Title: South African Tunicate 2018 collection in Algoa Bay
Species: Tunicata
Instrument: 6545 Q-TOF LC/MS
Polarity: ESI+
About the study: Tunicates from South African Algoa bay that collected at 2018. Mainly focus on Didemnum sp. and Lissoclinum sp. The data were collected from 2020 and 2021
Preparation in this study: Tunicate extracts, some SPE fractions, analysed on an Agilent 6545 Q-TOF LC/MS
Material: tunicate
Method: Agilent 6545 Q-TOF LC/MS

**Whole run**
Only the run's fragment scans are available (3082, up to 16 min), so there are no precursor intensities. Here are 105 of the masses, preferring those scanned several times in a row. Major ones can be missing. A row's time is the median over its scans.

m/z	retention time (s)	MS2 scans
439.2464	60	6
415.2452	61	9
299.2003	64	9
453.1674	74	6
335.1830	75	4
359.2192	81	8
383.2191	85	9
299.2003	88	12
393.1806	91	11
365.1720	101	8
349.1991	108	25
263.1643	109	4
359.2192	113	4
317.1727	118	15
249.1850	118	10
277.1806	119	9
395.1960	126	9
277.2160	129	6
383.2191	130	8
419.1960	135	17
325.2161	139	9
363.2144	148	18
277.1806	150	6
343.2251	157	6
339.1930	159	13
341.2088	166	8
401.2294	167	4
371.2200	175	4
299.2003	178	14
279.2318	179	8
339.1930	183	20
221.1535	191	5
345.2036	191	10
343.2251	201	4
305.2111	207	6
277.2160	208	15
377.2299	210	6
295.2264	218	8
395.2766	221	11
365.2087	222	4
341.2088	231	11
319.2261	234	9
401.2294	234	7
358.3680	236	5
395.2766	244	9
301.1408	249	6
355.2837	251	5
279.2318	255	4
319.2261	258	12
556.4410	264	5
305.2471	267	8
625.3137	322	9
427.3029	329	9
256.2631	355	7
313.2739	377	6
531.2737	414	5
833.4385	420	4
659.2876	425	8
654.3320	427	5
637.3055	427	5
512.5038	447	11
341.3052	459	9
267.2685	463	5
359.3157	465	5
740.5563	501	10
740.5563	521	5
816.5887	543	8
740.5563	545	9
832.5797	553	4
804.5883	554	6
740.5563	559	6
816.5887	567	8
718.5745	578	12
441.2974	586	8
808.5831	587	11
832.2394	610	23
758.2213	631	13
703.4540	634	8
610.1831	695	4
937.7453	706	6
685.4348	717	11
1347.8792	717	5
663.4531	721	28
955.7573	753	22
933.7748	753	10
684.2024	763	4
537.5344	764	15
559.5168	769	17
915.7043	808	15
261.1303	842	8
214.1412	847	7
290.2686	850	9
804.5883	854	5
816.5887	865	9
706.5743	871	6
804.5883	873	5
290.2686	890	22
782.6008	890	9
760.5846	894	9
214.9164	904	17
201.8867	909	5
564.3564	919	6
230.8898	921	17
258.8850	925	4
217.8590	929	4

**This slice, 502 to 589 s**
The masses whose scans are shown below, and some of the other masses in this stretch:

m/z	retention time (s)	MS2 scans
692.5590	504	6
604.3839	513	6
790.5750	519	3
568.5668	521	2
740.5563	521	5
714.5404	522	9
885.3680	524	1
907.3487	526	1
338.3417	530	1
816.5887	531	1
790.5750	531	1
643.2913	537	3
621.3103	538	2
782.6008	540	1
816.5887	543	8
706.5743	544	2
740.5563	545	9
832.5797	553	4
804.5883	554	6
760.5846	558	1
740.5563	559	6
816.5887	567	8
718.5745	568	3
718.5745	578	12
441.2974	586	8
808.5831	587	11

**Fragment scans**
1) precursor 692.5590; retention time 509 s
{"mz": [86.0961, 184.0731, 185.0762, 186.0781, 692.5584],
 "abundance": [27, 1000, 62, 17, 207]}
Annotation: Ion C38H79NO7P+, likely [M+H]+ of C38H78NO7P; structure open. Class: Glycerophospholipids.
Peak assignments:
  184.0731: C5H15NO4P+
  692.5584: C38H79NO7P+ precursor

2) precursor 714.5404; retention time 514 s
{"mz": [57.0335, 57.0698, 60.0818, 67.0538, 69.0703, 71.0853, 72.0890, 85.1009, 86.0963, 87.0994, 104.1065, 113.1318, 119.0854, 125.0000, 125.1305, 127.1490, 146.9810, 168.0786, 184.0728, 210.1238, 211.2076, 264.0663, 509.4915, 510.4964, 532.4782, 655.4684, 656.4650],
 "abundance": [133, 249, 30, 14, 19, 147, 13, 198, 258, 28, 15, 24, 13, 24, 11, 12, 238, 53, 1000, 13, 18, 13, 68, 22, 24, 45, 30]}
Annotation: Best ion formula, uncertain: C38H78NNaO7P+. This scan alone may not settle the call.
Peak assignments:
  57.0335: C3H5O+
  57.0698: C4H9+
  71.0853: C5H11+
  85.1009: C6H13+
  86.0963: C5H12N+
  146.9810: C2H5NaO4P+
  509.4915: C33H65O3+
  655.4684: C35H69NaO7P+ loss of C3H9N

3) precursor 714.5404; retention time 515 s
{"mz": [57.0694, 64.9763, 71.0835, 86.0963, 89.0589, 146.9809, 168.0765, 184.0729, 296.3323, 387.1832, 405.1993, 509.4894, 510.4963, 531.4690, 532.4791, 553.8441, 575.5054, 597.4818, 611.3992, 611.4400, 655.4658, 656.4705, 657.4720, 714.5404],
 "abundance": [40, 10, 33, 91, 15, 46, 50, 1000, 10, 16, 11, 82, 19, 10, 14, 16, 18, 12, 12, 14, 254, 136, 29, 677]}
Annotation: Best ion formula, uncertain: C38H78NNaO7P+.
Peak assignments:
  57.0694: C4H9+
  86.0963: C5H12N+
  146.9809: C2H5NaO4P+
  655.4658: C35H69NaO7P+ loss of C3H9N
  714.5404: C38H78NNaO7P+ precursor

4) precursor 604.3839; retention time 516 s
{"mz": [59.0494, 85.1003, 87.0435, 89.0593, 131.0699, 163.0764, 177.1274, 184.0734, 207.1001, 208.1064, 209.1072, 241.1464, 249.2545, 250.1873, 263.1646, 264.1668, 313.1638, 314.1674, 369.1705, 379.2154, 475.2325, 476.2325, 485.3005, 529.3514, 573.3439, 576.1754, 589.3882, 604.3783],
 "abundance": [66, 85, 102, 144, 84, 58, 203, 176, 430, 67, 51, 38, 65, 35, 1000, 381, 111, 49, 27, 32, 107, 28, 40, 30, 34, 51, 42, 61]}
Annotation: [M+NH4]+ of C34H50O8, probably Cc1cc(CCC(=O)OCCOCCOCCOC(=O)CCc2cc(C)c(O)c(C(C)(C)C)c2)cc(C(C)(C)C)c1O. Class: Benzene and substituted derivatives.
Possible structures for C34H50O8 [M+NH4]+ (probability):
  Cc1cc(CCC(=O)OCCOCCOCCOC(=O)CCc2cc(C)c(O)c(C(C)(C)C)c2)cc(C(C)(C)C)c1O (0.70)
  Cc1cc(O)c(C(C)(C)C)cc1CCC(=O)OCCOCCOCCOC(=O)CCc1cc(C(C)(C)C)c(O)cc1C (0.05)
  none of these (0.25)
Peak assignments:
  59.0494: C3H7O+
  85.1003: C6H13+
  87.0435: C4H7O2+
  131.0699: C6H11O3+
  177.1274: C12H17O+ from *Cc1cc(C)c(O)c(C(C)(C)C)c1
  263.1646: C16H23O3+ from *CCOC(=O)CCc1cc(C)c(O)c(C(C)(C)C)c1
  313.1638: C16H25O6+
  475.2325: C26H35O8+
  604.3783: C34H54NO8+ precursor

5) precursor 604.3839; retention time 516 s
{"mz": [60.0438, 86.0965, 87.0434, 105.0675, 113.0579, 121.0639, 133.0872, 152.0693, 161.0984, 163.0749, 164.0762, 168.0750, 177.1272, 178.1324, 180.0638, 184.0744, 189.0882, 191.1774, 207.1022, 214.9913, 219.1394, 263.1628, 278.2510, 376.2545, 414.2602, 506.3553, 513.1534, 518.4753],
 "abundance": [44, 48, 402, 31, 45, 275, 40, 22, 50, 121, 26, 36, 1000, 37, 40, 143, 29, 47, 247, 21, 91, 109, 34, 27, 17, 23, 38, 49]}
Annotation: [M+NH4]+ of C34H50O8, probably Cc1cc(CCC(=O)OCCOCCOCCOC(=O)CCc2cc(C)c(O)c(C(C)(C)C)c2)cc(C(C)(C)C)c1O.
Possible structures for C34H50O8 [M+NH4]+ (probability):
  Cc1cc(CCC(=O)OCCOCCOCCOC(=O)CCc2cc(C)c(O)c(C(C)(C)C)c2)cc(C(C)(C)C)c1O (0.81)
  none of these (0.19)
Peak assignments:
  87.0434: C4H7O2+
  121.0639: C8H9O+
  163.0749: C10H11O2+
  177.1272: C12H17O+ from *Cc1cc(C)c(O)c(C(C)(C)C)c1
  207.1022: C12H15O3+
  263.1628: C16H23O3+ from *CCOC(=O)CCc1cc(C)c(O)c(C(C)(C)C)c1

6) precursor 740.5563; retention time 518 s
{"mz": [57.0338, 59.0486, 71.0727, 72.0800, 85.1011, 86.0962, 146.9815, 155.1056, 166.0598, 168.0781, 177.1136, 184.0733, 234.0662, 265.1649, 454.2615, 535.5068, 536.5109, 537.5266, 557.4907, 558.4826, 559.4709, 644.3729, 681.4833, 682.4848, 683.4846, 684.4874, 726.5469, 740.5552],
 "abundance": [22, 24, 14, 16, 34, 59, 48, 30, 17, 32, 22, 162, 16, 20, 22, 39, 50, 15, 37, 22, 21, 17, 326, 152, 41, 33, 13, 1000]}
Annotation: Ion C40H80NNaO7P+, likely [M+Na]+ of C40H80NO7P; structure open.
Peak assignments:
  57.0338: C3H5O+
  59.0486: C3H7O+
  72.0800: C4H10N+
  85.1011: C6H13+
  86.0962: C5H12N+
  146.9815: C2H5NaO4P+
  155.1056: C9H15O2+
  558.4826: C34H65NNaO3+
  559.4709: C34H64NaO4+
  681.4833: C37H71NaO7P+ loss of C3H9N
  740.5552: C40H80NNaO7P+ precursor

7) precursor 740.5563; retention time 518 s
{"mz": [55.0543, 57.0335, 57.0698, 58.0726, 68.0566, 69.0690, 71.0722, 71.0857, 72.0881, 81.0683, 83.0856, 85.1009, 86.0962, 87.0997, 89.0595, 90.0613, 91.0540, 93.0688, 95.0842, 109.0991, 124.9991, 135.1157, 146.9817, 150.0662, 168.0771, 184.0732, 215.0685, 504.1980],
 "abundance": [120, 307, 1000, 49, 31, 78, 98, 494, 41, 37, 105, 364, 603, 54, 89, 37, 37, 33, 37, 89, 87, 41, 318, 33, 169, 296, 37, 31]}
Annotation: Probably PC O-32:1, C40H80NO7P, as [M+Na]+. This scan alone may not settle the call.
Peak assignments:
  55.0543: C4H7+
  57.0335: C3H5O+
  57.0698: C4H9+
  69.0690: C5H9+
  71.0857: C5H11+
  83.0856: C6H11+
  85.1009: C6H13+
  86.0962: C5H12N+
  146.9817: C2H5NaO4P+
  168.0771: C9H12O3+•

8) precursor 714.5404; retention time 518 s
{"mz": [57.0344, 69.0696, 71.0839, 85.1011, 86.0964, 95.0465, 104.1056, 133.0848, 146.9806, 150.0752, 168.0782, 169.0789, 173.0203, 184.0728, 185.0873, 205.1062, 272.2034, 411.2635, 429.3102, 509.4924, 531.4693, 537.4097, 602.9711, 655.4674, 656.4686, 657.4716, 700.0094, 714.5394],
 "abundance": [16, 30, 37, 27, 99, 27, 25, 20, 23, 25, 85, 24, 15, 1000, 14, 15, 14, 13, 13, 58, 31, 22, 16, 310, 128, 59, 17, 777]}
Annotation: Best ion formula, uncertain: C38H78NNaO7P+. Class: Glycerophospholipids.
Peak assignments:
  86.0964: C5H12N+
  509.4924: C33H65O3+
  655.4674: C35H69NaO7P+ loss of C3H9N
  714.5394: C38H78NNaO7P+ precursor

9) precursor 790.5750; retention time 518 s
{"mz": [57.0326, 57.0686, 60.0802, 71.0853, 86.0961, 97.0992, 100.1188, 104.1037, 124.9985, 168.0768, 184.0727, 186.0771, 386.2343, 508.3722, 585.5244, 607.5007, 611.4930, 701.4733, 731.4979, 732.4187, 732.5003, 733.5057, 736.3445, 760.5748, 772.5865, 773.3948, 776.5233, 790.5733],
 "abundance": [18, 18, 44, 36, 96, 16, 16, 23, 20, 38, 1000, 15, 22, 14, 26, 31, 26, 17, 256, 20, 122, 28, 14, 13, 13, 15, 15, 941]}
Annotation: Best ion formula, uncertain: C44H82NNaO7P+. Class: Glycerophospholipids.
Peak assignments:
  60.0802: C3H10N+
  86.0961: C5H12N+
  731.4979: C41H73NaO7P+ loss of C3H9N
  790.5733: C44H82NNaO7P+ precursor

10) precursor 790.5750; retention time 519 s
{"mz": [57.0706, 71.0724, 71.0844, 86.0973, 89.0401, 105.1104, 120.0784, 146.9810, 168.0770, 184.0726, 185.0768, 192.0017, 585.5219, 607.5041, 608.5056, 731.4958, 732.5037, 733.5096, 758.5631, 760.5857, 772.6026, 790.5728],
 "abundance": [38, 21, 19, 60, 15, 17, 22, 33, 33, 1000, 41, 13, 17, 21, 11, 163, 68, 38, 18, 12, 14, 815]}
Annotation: Best ion formula, uncertain: C44H82NNaO7P+. Class: Glycerophospholipids.
Peak assignments:
  86.0973: C5H12N+
  731.4958: C41H73NaO7P+ loss of C3H9N
  790.5728: C44H82NNaO7P+ precursor

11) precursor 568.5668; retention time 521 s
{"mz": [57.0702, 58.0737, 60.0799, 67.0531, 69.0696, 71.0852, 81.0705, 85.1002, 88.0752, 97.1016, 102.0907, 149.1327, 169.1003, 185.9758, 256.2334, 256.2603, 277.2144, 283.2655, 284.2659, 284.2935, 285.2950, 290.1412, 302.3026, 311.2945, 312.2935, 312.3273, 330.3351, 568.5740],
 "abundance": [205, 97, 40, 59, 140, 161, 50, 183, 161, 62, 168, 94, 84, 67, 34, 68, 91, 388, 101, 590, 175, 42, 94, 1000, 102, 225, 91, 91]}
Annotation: Ion formula C36H74NO3+; adduct and structure open. Class: Fatty Acyls.
Peak assignments:
  57.0702: C4H9+
  69.0696: C5H9+
  71.0852: C5H11+
  81.0705: C6H9+
  85.1002: C6H13+
  97.1016: C7H13+
  149.1327: C11H17+
  284.2935: C18H38NO+
  311.2945: C20H39O2+
  312.3273: C20H42NO+
  330.3351: C20H44NO2+

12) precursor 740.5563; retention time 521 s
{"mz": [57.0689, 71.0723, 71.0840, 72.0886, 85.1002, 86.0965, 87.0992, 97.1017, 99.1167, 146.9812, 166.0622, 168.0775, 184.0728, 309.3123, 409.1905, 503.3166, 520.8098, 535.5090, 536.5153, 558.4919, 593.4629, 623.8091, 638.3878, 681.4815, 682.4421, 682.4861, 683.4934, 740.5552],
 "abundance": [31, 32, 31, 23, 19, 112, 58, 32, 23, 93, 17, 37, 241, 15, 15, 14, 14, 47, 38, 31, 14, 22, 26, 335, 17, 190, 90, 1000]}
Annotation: Ion C40H80NNaO7P+, likely [M+Na]+ of C40H80NO7P; structure open.
Peak assignments:
  57.0689: C4H9+
  85.1002: C6H13+
  86.0965: C5H12N+
  97.1017: C7H13+
  99.1167: C7H15+
  146.9812: C2H5NaO4P+
  535.5090: C35H67O3+
  681.4815: C37H71NaO7P+ loss of C3H9N
  740.5552: C40H80NNaO7P+ precursor

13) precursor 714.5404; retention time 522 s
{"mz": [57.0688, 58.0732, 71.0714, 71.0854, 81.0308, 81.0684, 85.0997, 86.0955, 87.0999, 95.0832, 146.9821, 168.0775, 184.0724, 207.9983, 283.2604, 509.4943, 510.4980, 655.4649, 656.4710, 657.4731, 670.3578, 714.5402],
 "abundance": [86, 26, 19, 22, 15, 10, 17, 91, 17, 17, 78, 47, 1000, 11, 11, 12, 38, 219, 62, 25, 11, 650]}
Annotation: Best ion formula, uncertain: C38H78NNaO7P+. Class: Glycerophospholipids. This scan alone may not settle the call.
Peak assignments:
  86.0955: C5H12N+
  146.9821: C2H5NaO4P+
  655.4649: C35H69NaO7P+ loss of C3H9N
  714.5402: C38H78NNaO7P+ precursor

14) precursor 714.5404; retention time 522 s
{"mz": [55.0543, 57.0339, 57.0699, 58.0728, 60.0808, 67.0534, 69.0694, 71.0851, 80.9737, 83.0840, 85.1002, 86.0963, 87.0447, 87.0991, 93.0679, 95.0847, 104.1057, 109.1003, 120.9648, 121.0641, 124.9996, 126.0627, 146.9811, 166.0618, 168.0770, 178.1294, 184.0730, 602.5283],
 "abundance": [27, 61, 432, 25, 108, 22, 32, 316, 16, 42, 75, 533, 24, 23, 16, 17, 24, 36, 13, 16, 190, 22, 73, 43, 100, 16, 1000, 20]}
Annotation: Best ion formula, uncertain: C38H78NNaO7P+.
Peak assignments:
  57.0339: C3H5O+
  57.0699: C4H9+
  60.0808: C3H10N+
  71.0851: C5H11+
  85.1002: C6H13+
  86.0963: C5H12N+
  146.9811: C2H5NaO4P+

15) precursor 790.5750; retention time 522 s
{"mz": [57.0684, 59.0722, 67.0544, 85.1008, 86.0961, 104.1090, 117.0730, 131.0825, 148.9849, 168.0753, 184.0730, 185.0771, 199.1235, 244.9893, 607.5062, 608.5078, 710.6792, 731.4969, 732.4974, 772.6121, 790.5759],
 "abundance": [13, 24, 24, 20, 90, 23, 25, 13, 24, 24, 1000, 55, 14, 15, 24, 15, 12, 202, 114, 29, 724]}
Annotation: Best ion formula, uncertain: C44H82NNaO7P+. Class: Glycerophospholipids.
Peak assignments:
  86.0961: C5H12N+
  731.4969: C41H73NaO7P+ loss of C3H9N
  732.4974: C40H72NNaO7P+ loss of C4H10
  790.5759: C44H82NNaO7P+ precursor

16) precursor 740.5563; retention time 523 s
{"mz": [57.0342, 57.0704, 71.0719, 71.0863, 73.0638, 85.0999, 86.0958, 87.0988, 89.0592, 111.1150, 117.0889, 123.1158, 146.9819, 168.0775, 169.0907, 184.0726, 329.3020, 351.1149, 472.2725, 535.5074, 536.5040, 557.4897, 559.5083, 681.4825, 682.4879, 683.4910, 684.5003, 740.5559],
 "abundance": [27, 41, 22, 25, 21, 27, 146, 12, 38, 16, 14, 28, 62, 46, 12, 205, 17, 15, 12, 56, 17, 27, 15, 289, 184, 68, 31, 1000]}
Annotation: Ion C40H80NNaO7P+, likely [M+Na]+ of C40H80NO7P; structure open. Class: Glycerophospholipids.
Peak assignments:
  57.0342: C3H5O+
  57.0704: C4H9+
  71.0863: C5H11+
  73.0638: C4H9O+
  86.0958: C5H12N+
  123.1158: C9H15+
  146.9819: C2H5NaO4P+
  681.4825: C37H71NaO7P+ loss of C3H9N
  740.5559: C40H80NNaO7P+ precursor

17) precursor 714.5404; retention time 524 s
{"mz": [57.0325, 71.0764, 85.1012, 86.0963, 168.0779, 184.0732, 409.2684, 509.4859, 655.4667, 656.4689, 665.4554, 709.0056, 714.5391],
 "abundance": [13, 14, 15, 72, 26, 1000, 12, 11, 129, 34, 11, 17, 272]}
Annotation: Best ion formula, uncertain: C38H78NNaO7P+. Class: Glycerophospholipids. This scan alone may not settle the call.
Peak assignments:
  86.0963: C5H12N+
  655.4667: C35H69NaO7P+ loss of C3H9N
  714.5391: C38H78NNaO7P+ precursor

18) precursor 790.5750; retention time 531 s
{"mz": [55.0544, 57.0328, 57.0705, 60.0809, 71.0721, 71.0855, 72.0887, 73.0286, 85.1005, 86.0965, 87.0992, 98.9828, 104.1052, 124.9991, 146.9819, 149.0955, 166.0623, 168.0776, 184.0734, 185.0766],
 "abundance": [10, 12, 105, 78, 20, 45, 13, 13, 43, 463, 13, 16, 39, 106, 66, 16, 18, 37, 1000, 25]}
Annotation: Lipid PC O-38:7 (C46H80NO7P, [M+H]+); chains and positions are not fixed.
Peak assignments:
  57.0705: C4H9+
  60.0809: C3H10N+
  71.0855: C5H11+
  85.1005: C6H13+
  86.0965: C5H12N+
  124.9991: C2H6O4P+
  184.0734: C5H15NO4P+

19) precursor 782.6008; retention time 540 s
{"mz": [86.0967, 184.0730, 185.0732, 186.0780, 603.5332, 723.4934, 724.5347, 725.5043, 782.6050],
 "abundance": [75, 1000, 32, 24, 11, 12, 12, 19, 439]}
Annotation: Best ion formula, uncertain: C45H85NO7P+.
Peak assignments:
  86.0967: C5H12N+
  184.0730: C5H15NO4P+
  782.6050: C45H85NO7P+ precursor

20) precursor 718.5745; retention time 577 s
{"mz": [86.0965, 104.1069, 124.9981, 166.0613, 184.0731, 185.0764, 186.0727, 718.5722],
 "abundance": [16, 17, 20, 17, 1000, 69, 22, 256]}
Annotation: [M+H]+ of PC O-32:1, C40H80NO7P (rule-based lipid annotation).
Peak assignments:
  184.0731: C5H15NO4P+
  718.5722: C40H81NO7P+ precursor

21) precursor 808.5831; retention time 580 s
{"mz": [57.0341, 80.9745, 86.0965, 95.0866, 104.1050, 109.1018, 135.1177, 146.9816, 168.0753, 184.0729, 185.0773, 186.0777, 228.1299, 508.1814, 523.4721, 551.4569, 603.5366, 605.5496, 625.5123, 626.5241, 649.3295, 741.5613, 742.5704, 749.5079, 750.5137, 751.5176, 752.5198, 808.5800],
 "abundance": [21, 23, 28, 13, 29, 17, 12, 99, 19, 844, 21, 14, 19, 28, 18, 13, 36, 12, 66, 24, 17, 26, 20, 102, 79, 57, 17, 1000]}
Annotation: A weak lead: PC 38:5, C46H82NO8P, [M+H]+. This scan alone may not settle the call.
Peak assignments:
  184.0729: C5H15NO4P+
  749.5079: C43H74O8P+ loss of C3H9N
  808.5800: C46H83NO8P+ precursor

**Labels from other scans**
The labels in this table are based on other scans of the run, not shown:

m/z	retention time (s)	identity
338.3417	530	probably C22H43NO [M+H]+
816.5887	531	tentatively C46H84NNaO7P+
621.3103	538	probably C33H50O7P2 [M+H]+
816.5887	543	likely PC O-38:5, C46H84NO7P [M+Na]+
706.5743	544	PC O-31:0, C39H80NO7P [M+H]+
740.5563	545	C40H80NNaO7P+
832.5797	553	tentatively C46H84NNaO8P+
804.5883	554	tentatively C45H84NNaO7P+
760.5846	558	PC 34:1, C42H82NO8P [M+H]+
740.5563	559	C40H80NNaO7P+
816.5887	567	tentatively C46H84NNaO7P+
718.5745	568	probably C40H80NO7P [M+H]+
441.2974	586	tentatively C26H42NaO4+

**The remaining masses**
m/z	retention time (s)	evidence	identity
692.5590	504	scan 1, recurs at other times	probably C38H78NO7P [M+H]+ (perhaps background, or a peak's tail)
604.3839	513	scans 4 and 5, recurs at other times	likely Cc1cc(CCC(=O)OCCOCCOCCOC(=O)CCc2cc(C)c(O)c(C(C)(C)C)c2)cc(C(C)(C)C)c1O, C34H50O8 [M+NH4]+, usually a lab contaminant (perhaps background, or a peak's tail)
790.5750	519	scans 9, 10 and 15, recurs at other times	tentatively C44H82NNaO7P+ (perhaps background, or a peak's tail)
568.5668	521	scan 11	C36H74NO3+
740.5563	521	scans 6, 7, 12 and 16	likely PC O-32:1, C40H80NO7P [M+Na]+
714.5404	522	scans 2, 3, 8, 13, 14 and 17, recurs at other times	tentatively C38H78NNaO7P+ (perhaps background, or a peak's tail)
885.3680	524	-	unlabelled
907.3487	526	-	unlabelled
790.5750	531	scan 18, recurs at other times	PC O-38:7, C46H80NO7P [M+H]+ (perhaps background, or a peak's tail)
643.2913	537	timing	probably [M+Na]+ of the molecule that gives 621.3103 (C33H50O7P2)
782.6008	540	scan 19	tentatively C45H85NO7P+
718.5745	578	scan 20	PC O-32:1, C40H80NO7P [M+H]+
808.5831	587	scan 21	tentatively PC 38:5, C46H82NO8P [M+H]+

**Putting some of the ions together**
- At 538 s, 2 masses probably come from one molecule, C33H50O7P2: 621.3103 [M+H]+ and 643.2913 [M+Na]+.